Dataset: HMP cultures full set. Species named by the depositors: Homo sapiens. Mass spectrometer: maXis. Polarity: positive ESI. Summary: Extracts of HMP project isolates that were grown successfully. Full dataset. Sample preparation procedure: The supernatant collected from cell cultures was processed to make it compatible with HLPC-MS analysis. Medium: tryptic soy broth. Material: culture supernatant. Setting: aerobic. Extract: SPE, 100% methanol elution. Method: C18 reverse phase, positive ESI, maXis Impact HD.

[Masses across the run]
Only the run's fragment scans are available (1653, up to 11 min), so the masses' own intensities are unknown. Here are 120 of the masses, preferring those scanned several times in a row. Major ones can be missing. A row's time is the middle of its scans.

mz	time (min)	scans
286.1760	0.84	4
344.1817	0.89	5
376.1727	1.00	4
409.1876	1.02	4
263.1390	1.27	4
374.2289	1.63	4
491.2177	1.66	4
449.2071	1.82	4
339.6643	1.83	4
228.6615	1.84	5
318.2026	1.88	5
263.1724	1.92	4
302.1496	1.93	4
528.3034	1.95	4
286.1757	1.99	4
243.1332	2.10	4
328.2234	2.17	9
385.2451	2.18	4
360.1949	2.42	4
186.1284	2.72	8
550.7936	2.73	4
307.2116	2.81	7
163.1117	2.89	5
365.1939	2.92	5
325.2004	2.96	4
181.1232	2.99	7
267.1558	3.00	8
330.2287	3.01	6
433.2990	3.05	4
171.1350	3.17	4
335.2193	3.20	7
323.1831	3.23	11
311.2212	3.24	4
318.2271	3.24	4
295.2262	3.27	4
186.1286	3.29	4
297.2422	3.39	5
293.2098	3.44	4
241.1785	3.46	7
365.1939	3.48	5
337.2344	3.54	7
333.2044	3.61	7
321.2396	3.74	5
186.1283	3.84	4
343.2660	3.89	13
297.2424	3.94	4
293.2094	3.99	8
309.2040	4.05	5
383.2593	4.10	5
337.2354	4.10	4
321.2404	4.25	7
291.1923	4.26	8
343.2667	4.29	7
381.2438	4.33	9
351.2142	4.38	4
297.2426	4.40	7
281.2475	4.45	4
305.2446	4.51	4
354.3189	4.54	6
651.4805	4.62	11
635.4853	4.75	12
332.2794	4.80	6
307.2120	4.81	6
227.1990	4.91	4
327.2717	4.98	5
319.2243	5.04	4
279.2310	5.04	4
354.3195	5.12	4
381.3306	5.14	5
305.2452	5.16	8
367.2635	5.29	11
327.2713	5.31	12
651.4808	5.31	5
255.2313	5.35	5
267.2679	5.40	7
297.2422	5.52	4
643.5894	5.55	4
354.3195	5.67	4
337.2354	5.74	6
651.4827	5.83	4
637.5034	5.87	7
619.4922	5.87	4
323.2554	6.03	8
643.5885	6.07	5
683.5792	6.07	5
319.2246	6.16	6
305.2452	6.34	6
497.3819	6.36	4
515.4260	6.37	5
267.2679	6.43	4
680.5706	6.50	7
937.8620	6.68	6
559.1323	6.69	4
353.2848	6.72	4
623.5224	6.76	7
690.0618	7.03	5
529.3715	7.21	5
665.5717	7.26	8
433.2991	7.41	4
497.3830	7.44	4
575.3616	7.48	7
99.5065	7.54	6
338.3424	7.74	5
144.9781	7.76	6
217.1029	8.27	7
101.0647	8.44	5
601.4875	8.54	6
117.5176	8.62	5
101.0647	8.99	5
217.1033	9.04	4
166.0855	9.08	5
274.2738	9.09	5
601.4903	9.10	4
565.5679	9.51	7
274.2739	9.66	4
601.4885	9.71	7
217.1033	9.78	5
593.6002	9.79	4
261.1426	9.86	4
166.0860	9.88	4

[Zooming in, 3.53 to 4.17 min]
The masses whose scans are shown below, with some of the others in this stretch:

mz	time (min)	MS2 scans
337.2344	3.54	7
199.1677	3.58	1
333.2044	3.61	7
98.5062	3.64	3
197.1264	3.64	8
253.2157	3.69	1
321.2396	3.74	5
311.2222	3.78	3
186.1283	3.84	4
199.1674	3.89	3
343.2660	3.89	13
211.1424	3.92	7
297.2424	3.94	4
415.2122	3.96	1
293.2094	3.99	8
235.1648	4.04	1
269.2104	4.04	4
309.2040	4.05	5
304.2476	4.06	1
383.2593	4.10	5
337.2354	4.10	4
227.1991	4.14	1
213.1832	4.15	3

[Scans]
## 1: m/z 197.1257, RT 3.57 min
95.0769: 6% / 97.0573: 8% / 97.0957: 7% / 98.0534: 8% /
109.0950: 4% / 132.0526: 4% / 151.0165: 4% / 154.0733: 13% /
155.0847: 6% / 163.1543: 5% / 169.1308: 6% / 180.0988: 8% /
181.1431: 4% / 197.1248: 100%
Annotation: Neutral losses: NH3 to 180.0988, CO to 169.1308. No confident formula. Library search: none.

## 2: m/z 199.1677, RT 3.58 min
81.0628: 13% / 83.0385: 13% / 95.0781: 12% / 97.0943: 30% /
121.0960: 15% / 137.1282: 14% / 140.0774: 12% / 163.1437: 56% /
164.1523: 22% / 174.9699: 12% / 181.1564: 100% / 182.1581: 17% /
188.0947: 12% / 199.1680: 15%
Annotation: Tentative composition C12H23O2+.

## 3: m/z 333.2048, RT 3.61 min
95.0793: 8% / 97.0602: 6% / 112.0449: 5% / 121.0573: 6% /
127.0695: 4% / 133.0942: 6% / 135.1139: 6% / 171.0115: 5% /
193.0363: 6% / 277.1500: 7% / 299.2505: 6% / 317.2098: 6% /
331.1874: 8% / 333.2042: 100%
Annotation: Tentative composition C18H30NaO4+. The call may need more than this one scan.

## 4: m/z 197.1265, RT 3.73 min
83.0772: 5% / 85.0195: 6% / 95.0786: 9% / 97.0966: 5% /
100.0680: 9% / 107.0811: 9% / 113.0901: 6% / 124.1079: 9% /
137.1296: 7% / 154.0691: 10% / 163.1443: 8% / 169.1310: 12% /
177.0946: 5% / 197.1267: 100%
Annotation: Neutral losses: CO to 169.1310. No confident formula. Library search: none.

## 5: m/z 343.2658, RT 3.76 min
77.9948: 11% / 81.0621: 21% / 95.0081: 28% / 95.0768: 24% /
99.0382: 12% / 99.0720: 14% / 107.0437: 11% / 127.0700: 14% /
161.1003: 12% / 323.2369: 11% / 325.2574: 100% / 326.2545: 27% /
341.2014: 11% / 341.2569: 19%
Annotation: No confident formula. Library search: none.

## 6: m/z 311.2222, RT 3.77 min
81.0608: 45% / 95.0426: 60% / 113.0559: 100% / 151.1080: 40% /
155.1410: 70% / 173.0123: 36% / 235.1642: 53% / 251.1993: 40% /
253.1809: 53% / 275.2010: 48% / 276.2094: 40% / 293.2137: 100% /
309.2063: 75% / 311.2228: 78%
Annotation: Tentative composition C18H31O4+. Some main peaks are unassigned, so the spectrum may be mixed.

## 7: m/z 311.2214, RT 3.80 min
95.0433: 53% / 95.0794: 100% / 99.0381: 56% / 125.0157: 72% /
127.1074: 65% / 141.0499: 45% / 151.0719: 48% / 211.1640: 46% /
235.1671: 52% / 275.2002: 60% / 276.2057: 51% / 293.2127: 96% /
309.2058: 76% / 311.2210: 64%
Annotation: Tentative composition C18H31O4+. Some main peaks are unassigned, so the spectrum may be mixed.

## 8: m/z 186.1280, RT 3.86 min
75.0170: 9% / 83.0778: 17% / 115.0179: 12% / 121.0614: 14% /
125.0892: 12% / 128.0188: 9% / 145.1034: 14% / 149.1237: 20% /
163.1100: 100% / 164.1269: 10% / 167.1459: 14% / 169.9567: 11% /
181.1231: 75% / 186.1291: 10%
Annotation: No confident formula. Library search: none.

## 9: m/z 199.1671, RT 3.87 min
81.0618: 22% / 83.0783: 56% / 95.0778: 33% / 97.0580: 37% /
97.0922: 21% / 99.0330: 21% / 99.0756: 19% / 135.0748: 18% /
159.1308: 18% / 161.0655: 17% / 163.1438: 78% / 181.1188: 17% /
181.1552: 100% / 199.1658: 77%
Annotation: Neutral losses: H2O to 181.1552. No confident formula. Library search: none.

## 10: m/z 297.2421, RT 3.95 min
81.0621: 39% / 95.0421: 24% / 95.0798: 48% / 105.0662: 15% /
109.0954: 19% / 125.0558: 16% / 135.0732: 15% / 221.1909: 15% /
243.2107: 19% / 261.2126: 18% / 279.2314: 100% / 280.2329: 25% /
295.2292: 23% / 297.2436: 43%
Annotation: The ion is C18H33O3+. Some main peaks are unassigned, so the spectrum may be mixed.

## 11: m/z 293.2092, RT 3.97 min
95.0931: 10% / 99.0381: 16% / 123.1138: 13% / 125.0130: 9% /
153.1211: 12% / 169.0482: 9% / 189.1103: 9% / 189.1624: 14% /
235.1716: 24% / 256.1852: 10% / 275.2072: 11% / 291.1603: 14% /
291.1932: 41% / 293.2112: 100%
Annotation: No confident formula. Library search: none.

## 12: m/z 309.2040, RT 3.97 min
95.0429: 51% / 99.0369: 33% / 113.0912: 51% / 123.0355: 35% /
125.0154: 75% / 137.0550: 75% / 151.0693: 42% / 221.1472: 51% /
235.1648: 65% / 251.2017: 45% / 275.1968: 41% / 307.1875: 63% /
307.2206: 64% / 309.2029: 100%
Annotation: Tentative composition C18H29O4+. The call may need more than this one scan. Some main peaks are unassigned, so the spectrum may be mixed.

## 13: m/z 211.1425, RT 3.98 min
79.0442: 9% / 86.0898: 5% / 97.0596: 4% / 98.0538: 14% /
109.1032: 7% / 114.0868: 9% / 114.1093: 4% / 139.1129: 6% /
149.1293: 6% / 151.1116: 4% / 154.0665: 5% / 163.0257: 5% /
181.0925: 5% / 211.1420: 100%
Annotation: Tentative composition C11H19N2O2+. This scan alone may not settle the call.

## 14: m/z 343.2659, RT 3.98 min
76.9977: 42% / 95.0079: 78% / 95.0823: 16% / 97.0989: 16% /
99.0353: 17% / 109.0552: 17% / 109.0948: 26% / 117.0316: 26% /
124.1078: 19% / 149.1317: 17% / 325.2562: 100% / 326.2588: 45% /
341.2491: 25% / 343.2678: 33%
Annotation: Neutral losses: H2O to 325.2562. No confident formula. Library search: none.

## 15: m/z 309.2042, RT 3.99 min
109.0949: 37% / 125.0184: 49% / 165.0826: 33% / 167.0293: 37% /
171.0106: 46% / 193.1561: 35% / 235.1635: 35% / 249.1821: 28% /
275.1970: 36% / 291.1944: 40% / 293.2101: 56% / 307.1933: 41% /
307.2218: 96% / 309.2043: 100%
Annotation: Tentative composition C18H29O4+. The call may need more than this one scan. Some main peaks are unassigned, so the spectrum may be mixed.

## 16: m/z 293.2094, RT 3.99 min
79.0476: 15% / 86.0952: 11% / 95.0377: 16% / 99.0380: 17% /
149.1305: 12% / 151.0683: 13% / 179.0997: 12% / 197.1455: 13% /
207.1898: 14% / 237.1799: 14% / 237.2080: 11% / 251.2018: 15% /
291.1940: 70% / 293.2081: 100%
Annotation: Small ions: 86.0952 C5H12N+. No confident formula. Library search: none.

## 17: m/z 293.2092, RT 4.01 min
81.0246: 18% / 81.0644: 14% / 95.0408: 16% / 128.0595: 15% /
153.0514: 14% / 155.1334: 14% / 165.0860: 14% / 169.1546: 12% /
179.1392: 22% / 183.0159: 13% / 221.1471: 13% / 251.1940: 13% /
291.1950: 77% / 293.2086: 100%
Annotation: Tentative composition C16H30NaO3+. Another ion of the same compound would help confirm this.

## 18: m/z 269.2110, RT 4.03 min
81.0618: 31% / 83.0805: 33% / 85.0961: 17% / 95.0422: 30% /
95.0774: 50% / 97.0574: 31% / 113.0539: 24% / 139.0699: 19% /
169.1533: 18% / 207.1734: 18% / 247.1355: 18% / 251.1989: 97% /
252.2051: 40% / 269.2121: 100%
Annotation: The ion is C16H29O3+. Some main peaks are unassigned, so the spectrum may be mixed.

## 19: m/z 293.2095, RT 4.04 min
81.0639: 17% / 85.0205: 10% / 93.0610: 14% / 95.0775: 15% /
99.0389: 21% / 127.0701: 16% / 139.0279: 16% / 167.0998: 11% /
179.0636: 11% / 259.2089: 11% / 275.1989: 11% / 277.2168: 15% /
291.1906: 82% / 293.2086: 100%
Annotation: Tentative composition C16H30NaO3+. Another ion of the same compound would help confirm this.

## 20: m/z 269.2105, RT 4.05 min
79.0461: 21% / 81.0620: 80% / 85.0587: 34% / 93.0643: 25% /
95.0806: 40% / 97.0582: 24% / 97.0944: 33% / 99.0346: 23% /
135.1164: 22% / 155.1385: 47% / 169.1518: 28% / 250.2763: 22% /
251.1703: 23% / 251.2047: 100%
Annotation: Small ions: 135.1164 C10H15+. No confident formula. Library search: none.

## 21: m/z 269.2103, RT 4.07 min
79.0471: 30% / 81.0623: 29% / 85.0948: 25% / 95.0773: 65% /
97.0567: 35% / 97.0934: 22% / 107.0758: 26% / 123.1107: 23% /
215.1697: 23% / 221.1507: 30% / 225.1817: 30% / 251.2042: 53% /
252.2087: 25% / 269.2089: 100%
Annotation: Tentative composition C16H29O3+. Some main peaks are unassigned, so the spectrum may be mixed.

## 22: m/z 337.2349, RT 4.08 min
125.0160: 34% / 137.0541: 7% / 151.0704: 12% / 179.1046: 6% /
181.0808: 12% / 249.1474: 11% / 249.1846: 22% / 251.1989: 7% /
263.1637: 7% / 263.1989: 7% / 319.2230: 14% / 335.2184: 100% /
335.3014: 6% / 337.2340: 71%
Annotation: Tentative composition C20H33O4+. This scan alone may not settle the call.

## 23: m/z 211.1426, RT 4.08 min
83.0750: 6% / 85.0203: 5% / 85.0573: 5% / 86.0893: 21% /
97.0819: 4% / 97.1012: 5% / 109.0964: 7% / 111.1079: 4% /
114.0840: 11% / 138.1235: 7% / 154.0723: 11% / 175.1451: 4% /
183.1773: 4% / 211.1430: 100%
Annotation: The ion is C11H19N2O2+. This scan alone may not settle the call.

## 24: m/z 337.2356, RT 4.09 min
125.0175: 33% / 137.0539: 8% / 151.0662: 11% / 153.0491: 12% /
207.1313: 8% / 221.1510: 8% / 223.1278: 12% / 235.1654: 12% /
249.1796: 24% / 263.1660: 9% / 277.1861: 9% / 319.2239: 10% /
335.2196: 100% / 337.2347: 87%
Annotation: Tentative composition C20H33O4+. This scan alone may not settle the call.

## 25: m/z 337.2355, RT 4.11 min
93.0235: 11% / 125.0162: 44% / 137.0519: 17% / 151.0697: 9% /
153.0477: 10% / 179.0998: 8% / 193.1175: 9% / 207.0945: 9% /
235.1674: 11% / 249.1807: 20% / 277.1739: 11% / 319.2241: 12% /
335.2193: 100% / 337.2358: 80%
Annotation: Tentative composition C20H33O4+. This scan alone may not settle the call.

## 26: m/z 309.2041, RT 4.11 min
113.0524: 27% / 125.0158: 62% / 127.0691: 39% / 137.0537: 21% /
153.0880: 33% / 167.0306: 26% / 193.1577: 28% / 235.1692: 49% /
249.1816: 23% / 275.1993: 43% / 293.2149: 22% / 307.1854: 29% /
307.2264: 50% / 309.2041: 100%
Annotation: Tentative composition C16H30NaO4+. Another ion of the same compound would help confirm this. Some main peaks are unassigned, so the spectrum may be mixed.

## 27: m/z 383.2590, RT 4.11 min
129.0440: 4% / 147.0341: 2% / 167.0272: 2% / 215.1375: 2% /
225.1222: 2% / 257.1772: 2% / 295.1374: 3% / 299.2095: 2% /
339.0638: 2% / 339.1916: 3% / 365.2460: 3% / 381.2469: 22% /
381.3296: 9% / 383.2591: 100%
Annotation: Neutral losses: H2O to 365.2460. Small ions: 129.0440 C8H5N2+. No confident formula. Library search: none.

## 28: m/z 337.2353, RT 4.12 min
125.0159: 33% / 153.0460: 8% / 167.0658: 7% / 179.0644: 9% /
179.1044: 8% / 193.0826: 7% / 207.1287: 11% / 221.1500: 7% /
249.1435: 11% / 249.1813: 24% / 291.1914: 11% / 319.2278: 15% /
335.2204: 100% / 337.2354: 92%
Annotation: Tentative composition C20H33O4+. This scan alone may not settle the call.

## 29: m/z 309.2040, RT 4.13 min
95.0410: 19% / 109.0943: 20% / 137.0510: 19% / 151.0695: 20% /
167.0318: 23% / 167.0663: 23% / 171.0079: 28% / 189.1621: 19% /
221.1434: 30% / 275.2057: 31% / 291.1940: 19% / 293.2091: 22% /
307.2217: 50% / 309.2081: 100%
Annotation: Neutral losses: H2O to 291.1940. No confident formula. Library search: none.

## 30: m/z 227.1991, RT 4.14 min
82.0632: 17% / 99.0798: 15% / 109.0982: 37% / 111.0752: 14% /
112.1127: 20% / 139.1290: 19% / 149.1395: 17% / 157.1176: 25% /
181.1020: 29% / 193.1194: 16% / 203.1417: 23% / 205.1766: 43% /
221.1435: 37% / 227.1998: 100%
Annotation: No confident formula. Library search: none.

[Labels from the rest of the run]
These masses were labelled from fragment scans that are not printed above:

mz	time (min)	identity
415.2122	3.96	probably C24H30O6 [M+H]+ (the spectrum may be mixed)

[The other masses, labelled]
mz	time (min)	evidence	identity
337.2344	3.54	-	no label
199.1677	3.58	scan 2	tentatively C12H23O2+
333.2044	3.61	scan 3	tentatively C18H30NaO4+
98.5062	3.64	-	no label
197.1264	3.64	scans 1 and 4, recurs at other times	no label (perhaps background, or a peak's tail)
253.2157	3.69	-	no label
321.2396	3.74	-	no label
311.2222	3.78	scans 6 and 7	tentatively C18H31O4+ (the spectrum may be mixed)
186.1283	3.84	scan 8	no label
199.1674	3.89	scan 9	no label
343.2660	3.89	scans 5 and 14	no label
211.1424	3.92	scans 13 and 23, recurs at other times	tentatively C11H19N2O2+ (perhaps background, or a peak's tail)
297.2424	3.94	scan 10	probably C18H33O3+ (the spectrum may be mixed)
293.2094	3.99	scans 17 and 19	tentatively C16H30NaO3+
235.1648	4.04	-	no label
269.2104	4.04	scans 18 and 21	probably C16H29O3+ (the spectrum may be mixed)
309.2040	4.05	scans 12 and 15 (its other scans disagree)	tentatively C18H29O4+ (the spectrum may be mixed)
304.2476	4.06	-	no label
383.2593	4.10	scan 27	no label
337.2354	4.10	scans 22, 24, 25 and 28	tentatively C20H33O4+
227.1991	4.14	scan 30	no label
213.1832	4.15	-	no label